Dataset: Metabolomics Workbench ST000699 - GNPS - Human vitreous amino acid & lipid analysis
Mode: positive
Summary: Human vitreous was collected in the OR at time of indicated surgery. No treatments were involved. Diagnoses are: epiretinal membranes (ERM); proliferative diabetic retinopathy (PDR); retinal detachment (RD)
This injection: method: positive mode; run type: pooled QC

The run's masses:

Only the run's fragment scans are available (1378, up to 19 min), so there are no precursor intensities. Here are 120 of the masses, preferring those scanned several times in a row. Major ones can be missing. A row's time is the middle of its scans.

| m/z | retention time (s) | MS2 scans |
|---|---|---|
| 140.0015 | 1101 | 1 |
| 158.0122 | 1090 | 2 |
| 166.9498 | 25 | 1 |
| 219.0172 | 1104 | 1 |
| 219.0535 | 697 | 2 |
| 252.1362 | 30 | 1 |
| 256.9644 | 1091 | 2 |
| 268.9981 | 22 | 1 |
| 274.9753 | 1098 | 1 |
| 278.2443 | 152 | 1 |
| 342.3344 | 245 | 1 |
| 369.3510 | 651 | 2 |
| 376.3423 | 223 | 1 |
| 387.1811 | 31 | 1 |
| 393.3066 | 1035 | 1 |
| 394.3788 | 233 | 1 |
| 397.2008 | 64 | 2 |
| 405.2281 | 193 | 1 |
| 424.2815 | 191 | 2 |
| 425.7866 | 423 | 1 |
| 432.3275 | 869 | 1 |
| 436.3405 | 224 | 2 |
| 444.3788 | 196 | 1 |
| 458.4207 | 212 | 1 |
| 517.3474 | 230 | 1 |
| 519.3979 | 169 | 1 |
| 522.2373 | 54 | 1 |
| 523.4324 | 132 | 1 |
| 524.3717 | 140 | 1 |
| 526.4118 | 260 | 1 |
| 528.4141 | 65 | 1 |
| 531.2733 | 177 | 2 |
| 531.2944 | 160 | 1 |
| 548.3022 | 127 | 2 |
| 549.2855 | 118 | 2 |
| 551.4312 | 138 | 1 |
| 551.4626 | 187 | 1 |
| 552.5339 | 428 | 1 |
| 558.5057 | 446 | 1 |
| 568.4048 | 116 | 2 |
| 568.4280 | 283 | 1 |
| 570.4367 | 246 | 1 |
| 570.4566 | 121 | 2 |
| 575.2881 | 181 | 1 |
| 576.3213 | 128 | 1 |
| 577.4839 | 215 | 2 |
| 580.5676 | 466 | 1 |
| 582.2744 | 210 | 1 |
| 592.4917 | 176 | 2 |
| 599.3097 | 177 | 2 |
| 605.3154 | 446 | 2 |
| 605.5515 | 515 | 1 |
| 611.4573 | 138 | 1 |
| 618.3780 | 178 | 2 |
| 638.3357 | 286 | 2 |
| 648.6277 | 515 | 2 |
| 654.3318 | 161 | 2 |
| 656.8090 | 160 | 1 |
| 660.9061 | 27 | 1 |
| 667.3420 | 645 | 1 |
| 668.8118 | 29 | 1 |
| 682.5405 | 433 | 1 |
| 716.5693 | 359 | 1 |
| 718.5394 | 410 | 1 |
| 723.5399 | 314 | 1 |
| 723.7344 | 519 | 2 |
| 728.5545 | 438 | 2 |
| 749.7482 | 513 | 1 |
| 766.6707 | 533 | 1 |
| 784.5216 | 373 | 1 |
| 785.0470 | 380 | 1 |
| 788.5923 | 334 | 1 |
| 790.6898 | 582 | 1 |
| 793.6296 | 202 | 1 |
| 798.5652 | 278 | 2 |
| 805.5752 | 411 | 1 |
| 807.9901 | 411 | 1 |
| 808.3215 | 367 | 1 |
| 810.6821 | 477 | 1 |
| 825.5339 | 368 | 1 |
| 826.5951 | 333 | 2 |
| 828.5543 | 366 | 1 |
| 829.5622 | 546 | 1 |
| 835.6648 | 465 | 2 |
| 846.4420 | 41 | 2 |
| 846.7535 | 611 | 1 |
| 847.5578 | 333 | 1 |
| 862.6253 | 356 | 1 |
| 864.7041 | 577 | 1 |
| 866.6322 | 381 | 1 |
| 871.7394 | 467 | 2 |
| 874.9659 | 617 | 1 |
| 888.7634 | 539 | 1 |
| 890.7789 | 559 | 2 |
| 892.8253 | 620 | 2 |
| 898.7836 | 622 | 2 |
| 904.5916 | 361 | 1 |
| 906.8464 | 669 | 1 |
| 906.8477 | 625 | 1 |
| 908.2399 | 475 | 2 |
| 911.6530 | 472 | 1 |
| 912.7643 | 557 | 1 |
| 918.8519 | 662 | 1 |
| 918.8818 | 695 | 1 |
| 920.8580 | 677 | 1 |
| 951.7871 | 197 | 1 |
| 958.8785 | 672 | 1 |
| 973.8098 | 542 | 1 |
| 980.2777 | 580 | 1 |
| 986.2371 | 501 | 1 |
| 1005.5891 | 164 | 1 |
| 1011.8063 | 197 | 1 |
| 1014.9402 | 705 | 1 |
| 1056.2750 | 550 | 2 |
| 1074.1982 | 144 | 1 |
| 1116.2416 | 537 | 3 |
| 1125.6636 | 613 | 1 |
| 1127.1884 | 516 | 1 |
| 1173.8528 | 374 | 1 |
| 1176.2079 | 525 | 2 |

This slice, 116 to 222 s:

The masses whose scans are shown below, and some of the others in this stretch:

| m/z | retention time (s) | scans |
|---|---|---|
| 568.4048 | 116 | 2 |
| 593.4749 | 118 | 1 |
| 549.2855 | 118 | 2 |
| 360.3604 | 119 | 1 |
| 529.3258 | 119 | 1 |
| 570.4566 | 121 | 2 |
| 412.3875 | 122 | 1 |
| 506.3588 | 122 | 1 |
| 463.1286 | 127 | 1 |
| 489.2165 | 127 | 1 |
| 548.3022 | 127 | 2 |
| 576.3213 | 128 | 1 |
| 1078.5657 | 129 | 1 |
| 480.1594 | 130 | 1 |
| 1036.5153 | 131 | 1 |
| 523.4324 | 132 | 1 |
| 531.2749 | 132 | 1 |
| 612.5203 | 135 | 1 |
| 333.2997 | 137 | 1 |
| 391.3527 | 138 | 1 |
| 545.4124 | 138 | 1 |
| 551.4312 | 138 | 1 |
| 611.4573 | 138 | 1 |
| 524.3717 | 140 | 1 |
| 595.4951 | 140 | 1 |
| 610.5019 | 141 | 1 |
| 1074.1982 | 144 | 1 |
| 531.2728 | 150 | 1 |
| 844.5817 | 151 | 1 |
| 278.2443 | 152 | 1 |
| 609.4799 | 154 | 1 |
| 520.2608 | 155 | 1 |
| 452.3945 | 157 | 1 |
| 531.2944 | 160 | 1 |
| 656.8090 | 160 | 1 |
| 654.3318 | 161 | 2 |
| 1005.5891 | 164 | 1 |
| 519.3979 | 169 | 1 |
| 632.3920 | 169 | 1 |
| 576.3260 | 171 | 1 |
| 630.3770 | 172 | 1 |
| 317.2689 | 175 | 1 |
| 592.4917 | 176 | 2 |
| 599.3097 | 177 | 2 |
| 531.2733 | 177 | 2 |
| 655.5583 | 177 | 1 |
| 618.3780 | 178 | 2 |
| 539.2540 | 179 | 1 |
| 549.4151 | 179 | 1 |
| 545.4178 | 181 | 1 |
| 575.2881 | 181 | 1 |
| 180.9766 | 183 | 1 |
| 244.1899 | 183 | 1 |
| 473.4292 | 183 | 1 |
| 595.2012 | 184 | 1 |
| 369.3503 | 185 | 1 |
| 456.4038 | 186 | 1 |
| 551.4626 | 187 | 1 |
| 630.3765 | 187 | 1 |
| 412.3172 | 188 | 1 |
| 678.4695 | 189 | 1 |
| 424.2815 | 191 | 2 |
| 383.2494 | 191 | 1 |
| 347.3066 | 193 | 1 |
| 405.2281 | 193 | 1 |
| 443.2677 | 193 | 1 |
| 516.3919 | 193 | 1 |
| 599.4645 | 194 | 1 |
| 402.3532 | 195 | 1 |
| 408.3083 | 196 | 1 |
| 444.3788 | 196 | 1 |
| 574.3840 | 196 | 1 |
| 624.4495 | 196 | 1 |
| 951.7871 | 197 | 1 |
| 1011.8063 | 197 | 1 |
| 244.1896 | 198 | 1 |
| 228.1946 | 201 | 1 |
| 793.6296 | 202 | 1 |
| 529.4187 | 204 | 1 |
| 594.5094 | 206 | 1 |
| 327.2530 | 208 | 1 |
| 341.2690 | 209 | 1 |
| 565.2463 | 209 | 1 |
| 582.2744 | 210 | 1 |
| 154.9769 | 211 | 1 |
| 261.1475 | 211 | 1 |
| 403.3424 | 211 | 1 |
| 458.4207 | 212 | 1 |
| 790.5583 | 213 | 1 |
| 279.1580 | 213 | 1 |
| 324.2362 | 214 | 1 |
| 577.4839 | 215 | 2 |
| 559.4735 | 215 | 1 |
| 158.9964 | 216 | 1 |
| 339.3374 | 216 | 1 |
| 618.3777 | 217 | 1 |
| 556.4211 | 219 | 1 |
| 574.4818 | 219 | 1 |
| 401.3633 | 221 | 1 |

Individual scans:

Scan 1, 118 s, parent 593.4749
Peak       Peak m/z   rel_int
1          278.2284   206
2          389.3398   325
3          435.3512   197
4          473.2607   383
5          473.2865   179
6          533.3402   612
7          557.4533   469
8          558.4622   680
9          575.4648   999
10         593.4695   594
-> Tentative composition C36H65O6+.

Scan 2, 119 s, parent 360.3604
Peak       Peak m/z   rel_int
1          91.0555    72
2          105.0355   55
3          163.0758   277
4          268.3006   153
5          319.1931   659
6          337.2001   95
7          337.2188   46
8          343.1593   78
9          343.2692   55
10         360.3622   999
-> The ion is C25H46N+.

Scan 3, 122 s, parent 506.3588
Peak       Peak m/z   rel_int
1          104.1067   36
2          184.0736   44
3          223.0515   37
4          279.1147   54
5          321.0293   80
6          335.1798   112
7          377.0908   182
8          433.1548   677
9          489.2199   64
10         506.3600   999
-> Tentative composition C26H53NO6P+.

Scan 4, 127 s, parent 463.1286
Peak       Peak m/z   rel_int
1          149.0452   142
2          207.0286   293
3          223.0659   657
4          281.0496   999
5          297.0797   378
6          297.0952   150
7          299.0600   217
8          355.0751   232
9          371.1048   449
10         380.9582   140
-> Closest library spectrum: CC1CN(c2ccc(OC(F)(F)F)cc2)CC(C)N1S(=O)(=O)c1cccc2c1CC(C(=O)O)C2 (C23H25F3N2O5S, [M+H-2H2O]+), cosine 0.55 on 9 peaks; too weak to name it.

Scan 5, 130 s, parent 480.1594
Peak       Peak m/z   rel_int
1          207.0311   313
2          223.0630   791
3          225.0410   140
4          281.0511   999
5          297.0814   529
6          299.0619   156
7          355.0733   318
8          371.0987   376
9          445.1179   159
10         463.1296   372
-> Unknown.

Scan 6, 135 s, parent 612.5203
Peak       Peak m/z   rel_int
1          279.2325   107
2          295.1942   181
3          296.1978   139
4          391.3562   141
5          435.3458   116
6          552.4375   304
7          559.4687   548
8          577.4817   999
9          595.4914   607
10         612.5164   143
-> Ion C36H70NO6+, likely [M+NH4]+ of C36H66O6; structure open. (p = 0.84).
Peak formulas, by exact mass: 279.2325 = C18H31O2+; 296.1978 = C17H28O4+•; 391.3562 = C26H47O2+; 552.4375 = C33H60O6+•; 577.4817 = C36H65O5+ (H2O + NH3 lost); 595.4914 = C36H67O6+ (NH3 lost); 612.5164 = precursor

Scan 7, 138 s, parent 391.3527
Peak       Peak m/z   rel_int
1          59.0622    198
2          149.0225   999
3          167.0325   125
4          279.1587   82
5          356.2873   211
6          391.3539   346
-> The ion is C21H47N2O4+. Another ion of the same compound would help confirm this.

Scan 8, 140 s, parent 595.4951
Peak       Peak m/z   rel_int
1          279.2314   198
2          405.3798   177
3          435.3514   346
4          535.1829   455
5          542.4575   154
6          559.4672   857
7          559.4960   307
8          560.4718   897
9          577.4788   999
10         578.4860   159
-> Tentative composition C36H67O6+. A better scan would help confirm this.

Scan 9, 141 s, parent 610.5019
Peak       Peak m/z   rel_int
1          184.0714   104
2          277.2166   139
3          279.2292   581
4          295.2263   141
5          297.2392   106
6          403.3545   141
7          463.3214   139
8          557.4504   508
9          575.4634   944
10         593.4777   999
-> Losses from the precursor: NH3 to 593.4777.

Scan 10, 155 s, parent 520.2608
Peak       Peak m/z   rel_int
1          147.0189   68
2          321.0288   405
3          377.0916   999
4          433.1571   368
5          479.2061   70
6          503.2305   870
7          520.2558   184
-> Formula candidates: C33H34N3O3+ 0.10.

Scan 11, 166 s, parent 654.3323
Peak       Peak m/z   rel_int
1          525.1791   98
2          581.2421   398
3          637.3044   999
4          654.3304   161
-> [M+NH4]+ of C33H50O8P2; best candidate, uncertain: CC(C)(C)c1ccc(OP2(=O)OCC3(CO2)COP(=O)(Oc2ccc(C(C)(C)C)cc2C(C)(C)C)OC3)c(C(C)(C)C)c1. (p = 0.63).
Peak formulas, by exact mass: 525.1791 = C25H35O8P2+; 581.2421 = C29H43O8P2+ (C4H11N lost); 637.3044 = C33H51O8P2+ (NH3 lost); 654.3304 = precursor
Possible structures for C33H50O8P2 [M+NH4]+ (probability): CC(C)(C)c1ccc(OP2(=O)OCC3(CO2)COP(=O)(Oc2ccc(C(C)(C)C)cc2C(C)(C)C)OC3)c(C(C)(C)C)c1 0.63; none of these 0.37

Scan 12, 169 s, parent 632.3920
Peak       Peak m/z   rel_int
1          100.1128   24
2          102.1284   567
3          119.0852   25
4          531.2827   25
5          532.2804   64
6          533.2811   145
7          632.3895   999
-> Formula candidates: C39H54NO6+ 0.23. Small ions: 102.1284 C6H16N+.

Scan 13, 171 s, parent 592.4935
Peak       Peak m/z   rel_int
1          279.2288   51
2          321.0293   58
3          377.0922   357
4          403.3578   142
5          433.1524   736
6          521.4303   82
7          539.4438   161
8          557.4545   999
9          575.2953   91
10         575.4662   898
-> Ion C36H66NO5+, likely [M+NH4]+ of C36H62O5; structure open. (p = 0.84).
Peak formulas, by exact mass: 403.3578 = C27H47O2+; 539.4438 = C36H59O3+ (2 H2O + NH3 lost); 557.4545 = C36H61O4+ (H2O + NH3 lost); 575.4662 = C36H63O5+ (NH3 lost)

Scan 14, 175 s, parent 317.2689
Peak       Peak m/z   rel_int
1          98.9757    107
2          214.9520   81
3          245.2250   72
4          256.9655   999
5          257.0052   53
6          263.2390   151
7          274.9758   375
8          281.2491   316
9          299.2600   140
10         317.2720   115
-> Tentative composition C18H37O4+. A better scan would help confirm this. Much of the strong signal is not assigned to this ion.

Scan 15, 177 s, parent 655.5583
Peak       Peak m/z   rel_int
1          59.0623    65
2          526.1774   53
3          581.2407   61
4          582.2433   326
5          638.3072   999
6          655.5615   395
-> Tentative composition C38H75N2O6+. Another ion of the same compound would help confirm this. Much of the strong signal is not assigned to this ion.

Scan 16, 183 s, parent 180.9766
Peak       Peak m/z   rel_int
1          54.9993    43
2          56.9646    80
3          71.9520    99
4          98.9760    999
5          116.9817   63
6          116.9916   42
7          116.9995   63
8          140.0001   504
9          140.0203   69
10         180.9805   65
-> Reads as inorganic or metal-containing ion. (p = 0.80)

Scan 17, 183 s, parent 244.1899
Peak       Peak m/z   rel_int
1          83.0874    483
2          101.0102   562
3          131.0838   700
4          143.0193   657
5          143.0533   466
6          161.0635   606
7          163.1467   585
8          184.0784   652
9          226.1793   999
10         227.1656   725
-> Losses from the precursor: H2O to 226.1793.

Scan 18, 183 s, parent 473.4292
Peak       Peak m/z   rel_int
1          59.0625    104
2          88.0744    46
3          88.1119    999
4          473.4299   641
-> Tentative composition C27H57N2O4+. Another ion of the same compound would help confirm this. (p = 0.56).
Peak formulas, by exact mass: 88.1119 = C5H14N+; 473.4299 = precursor

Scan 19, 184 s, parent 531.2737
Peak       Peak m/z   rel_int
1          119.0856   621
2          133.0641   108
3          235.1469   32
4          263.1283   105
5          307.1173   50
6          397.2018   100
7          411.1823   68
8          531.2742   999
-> Tentative composition C33H39O6+. Another ion of the same compound would help confirm this. (p = 0.71).
Peak formulas, by exact mass: 119.0856 = C9H11+; 133.0641 = C9H9O+; 263.1283 = C15H19O4+; 307.1173 = C16H19O6+; 397.2018 = C24H29O5+; 411.1823 = C24H27O6+; 531.2742 = precursor

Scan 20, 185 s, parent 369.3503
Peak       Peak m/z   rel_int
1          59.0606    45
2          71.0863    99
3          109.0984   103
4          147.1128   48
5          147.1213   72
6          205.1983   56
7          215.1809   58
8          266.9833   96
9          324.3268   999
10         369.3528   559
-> Tentative composition C27H45+. The call may need more than this one scan.

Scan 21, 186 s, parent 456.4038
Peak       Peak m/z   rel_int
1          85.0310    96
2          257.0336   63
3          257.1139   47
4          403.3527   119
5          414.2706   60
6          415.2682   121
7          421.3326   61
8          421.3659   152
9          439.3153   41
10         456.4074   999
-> Tentative composition C27H54NO4+.

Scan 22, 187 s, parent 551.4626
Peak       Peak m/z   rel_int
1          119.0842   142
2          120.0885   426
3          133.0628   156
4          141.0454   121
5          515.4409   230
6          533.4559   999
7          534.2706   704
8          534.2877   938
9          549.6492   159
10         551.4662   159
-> Losses from the precursor: H2O to 533.4559, 2 H2O to 515.4409.

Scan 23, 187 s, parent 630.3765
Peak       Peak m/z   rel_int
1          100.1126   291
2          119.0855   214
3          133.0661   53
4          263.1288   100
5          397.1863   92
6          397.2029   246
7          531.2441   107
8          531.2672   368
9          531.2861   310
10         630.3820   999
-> Small ions: 119.0855 C9H11+, 100.1126 C6H14N+.

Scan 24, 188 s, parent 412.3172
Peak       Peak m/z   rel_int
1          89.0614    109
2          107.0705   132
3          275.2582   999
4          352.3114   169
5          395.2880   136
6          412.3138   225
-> Formula candidates: C22H42N3O4+ 0.83. The first would be C22H41N3O4 as [M+H]+. If C22H42N3O4+: fragments: 275.2582 C16H35O3+, 107.0705 C4H11O3+.

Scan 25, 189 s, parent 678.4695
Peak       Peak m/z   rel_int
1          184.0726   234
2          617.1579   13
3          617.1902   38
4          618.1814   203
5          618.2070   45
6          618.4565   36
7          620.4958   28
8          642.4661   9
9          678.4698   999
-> Tentative composition C35H69NO9P+. A better scan would help confirm this.

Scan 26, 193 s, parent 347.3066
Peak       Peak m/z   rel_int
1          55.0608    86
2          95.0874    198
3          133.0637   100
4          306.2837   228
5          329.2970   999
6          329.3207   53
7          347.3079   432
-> Tentative composition C20H41O4+. What was isolated is the M+2 isotope of that ion.

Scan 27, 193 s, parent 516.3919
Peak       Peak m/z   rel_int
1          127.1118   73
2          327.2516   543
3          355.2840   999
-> Formula candidates: C28H54NO7+ 0.21.

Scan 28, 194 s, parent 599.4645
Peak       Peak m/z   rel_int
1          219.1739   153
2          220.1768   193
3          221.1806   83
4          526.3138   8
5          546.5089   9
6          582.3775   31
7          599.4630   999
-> Tentative composition C36H64NaO5+. Another ion of the same compound would help confirm this.

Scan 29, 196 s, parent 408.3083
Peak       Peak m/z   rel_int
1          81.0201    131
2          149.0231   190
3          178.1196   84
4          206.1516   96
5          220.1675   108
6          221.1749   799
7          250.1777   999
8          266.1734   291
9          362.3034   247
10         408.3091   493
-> Tentative composition C24H42NO4+. A better scan would help confirm this.

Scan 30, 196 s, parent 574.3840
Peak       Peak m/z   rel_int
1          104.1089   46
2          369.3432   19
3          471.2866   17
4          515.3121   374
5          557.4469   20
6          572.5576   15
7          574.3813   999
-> Ion C28H58NNaO7P+, likely [M+Na]+ of C28H58NO7P; structure open. (p = 0.84).
Peak formulas, by exact mass: 471.2866 = C23H45NaO6P+; 515.3121 = C25H49NaO7P+ (C3H9N lost); 574.3813 = precursor

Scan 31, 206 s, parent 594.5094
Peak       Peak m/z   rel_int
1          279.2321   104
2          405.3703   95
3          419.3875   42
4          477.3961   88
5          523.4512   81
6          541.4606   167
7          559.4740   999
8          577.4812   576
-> Ion C36H68NO5+, likely [M+NH4]+ of C36H64O5; structure open. (p = 0.86).
Peak formulas, by exact mass: 279.2321 = C18H31O2+; 419.3875 = C28H51O2+; 477.3961 = C30H53O4+; 523.4512 = C36H59O2+; 541.4606 = C36H61O3+ (2 H2O + NH3 lost); 559.4740 = C36H63O4+ (H2O + NH3 lost); 577.4812 = C36H65O5+ (NH3 lost)

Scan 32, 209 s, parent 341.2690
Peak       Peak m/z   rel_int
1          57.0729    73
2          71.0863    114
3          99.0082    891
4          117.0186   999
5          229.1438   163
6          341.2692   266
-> Likely Bis(2-ethylhexyl), CCCCC(CC)COC(=O)C=CC(=O)OCC(CC)CCCC (C20H36O4, [M+H]+). (p = 0.80). Class: Fatty Acyls.
Peak formulas, by exact mass: 71.0863 = C5H11+; 99.0082 = C4H3O3+; 117.0186 = C4H5O4+; 229.1438 = C12H21O4+ (piece *OC(=O)C=CC(=O)OCC(CC)CCCC); 341.2692 = precursor
Possible structures for C20H36O4 [M+H]+ (probability): Bis(2-ethylhexyl), CCCCC(CC)COC(=O)C=CC(=O)OCC(CC)CCCC 0.80; none of these 0.20

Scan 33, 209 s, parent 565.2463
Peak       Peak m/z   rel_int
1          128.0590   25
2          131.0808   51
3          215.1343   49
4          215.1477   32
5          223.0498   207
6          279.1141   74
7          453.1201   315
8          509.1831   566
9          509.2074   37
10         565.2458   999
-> Tentative composition C29H43O7P2+. (p = 0.58).
Peak formulas, by exact mass: 223.0498 = C4H17O6P2+; 509.1831 = C25H35O7P2+ (C4H8 lost); 565.2458 = precursor

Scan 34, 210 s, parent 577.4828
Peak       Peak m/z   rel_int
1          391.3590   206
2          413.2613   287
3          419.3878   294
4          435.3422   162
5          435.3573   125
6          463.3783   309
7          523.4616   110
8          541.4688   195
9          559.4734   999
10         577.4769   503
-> Tentative composition C36H65O5+. (p = 0.82).
Peak formulas, by exact mass: 391.3590 = C26H47O2+; 419.3878 = C28H51O2+; 463.3783 = C29H51O4+; 559.4734 = C36H63O4+ (H2O lost); 577.4769 = precursor

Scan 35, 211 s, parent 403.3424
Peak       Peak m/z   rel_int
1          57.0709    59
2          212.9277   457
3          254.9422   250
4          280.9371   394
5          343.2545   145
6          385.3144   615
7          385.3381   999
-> The ion is C23H47O5+. A better scan would help confirm this.

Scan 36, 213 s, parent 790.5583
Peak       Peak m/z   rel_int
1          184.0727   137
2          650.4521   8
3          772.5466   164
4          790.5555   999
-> Tentative composition C42H81NO10P+. (p = 0.90). Class: Glycerophospholipids.
Peak formulas, by exact mass: 184.0727 = C5H15NO4P+; 772.5466 = C42H79NO9P+ (H2O lost); 790.5555 = precursor

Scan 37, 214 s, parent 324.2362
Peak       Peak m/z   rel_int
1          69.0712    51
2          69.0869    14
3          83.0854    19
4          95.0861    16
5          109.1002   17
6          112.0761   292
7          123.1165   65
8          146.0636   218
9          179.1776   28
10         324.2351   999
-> Tentative composition C19H34NOS+. (p = 0.51).
Peak formulas, by exact mass: 83.0854 = C6H11+; 95.0861 = C7H11+; 112.0761 = C6H10NO+; 123.1165 = C9H15+; 146.0636 = C6H12NOS+; 324.2351 = precursor

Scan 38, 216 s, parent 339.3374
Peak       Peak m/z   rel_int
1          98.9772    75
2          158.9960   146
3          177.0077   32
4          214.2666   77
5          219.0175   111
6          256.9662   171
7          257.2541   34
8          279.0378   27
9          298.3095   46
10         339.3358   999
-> The ion is C21H43N2O+.

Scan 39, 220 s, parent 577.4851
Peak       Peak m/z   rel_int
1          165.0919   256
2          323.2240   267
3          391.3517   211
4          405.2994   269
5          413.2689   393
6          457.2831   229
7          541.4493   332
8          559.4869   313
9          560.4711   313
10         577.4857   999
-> Tentative composition C36H65O5+. A better scan would help confirm this.

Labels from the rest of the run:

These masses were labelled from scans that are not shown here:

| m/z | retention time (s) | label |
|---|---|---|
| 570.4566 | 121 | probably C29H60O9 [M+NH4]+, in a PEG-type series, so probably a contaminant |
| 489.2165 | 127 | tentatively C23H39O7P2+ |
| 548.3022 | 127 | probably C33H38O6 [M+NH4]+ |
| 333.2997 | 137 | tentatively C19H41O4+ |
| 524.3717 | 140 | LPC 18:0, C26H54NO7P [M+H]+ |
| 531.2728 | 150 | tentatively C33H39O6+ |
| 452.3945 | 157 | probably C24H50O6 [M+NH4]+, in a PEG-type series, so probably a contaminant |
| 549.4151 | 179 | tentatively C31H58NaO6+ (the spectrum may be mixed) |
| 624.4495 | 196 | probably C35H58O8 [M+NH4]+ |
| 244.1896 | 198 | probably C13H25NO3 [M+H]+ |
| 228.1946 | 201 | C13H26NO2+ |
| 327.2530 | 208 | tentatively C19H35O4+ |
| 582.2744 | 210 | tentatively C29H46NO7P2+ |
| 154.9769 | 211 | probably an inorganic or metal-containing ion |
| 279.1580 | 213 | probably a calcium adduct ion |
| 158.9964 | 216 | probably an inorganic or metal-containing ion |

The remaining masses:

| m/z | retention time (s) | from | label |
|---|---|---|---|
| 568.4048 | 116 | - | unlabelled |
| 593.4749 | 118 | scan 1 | tentatively C36H65O6+ |
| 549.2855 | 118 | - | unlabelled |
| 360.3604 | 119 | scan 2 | probably C25H46N+ |
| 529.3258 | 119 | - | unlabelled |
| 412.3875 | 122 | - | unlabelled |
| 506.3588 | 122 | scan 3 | tentatively C26H53NO6P+ |
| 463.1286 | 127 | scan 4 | unlabelled |
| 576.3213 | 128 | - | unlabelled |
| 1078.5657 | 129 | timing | probably [2M+NH4]+ of the molecule that gives 548.3022 (C33H38O6) |
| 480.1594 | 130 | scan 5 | unlabelled |
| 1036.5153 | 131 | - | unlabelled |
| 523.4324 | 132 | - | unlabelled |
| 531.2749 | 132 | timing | probably [M+H]+ of the molecule that gives 548.3022 (C33H38O6) |
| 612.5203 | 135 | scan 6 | probably C36H66O6 [M+NH4]+ |
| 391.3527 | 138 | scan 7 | probably C21H47N2O4+ |
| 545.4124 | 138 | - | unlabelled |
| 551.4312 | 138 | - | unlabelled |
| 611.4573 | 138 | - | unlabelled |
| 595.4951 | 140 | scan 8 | tentatively C36H67O6+ |
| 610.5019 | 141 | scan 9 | unlabelled |
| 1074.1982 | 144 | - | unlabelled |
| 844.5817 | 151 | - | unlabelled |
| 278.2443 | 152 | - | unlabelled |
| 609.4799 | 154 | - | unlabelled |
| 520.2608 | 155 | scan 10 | unlabelled |
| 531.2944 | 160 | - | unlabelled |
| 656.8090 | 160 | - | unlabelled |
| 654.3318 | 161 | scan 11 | tentatively CC(C)(C)c1ccc(OP2(=O)OCC3(CO2)COP(=O)(Oc2ccc(C(C)(C)C)cc2C(C)(C)C)OC3)c(C(C)(C)C)c1, C33H50O8P2 [M+NH4]+, usually a lab contaminant |
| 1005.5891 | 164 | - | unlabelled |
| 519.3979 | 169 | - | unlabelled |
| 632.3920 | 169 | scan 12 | unlabelled |
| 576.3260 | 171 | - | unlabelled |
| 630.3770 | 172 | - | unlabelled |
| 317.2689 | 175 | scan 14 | tentatively C18H37O4+ (the spectrum may be mixed) |
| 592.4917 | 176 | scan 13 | probably C36H62O5 [M+NH4]+ |
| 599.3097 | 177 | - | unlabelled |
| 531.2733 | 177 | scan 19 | tentatively C33H39O6+ |
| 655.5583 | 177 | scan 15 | tentatively C38H75N2O6+ (the spectrum may be mixed) |
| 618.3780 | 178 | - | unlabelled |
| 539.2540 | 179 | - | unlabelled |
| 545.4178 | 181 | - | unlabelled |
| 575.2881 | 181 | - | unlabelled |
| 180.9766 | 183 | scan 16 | probably an inorganic or metal-containing ion |
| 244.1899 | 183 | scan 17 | unlabelled |
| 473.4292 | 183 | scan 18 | tentatively C27H57N2O4+ |
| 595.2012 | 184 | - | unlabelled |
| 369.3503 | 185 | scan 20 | tentatively C27H45+ |
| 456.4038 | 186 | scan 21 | tentatively C27H54NO4+ |
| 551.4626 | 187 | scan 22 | unlabelled |
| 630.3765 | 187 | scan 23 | unlabelled |
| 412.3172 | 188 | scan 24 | unlabelled |
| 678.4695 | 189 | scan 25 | tentatively C35H69NO9P+ |
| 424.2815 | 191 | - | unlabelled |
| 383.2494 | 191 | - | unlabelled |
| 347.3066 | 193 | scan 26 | perhaps an isotope peak of C20H41O4+ |
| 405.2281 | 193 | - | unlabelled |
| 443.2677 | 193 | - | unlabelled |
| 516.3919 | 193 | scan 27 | unlabelled |
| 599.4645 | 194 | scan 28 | tentatively C36H64NaO5+ |
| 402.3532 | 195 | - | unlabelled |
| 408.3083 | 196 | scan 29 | tentatively C24H42NO4+ |
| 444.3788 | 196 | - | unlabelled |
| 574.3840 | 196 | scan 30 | probably C28H58NO7P [M+Na]+ |
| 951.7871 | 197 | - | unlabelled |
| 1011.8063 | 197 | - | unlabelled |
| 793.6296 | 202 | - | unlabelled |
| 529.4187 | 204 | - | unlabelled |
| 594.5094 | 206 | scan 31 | probably C36H64O5 [M+NH4]+ |
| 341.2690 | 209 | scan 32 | likely Bis(2-ethylhexyl), C20H36O4 [M+H]+, usually a lab contaminant |
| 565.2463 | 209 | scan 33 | tentatively C29H43O7P2+ |
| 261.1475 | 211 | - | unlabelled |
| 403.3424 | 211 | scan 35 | probably C23H47O5+ |
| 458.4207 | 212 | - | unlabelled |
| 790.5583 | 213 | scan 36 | tentatively C42H81NO10P+ |
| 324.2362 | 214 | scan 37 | tentatively C19H34NOS+ |
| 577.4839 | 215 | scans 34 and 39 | tentatively C36H65O5+ |
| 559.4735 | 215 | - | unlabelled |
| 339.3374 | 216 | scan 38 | probably C21H43N2O+ |
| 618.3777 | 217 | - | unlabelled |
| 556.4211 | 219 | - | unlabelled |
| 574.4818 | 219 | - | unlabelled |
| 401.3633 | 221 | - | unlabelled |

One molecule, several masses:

- At 127 s, 3 masses probably come from one molecule, C33H38O6: 548.3022 [M+NH4]+, 531.2749 [M+H]+ and 1078.5657 [2M+NH4]+.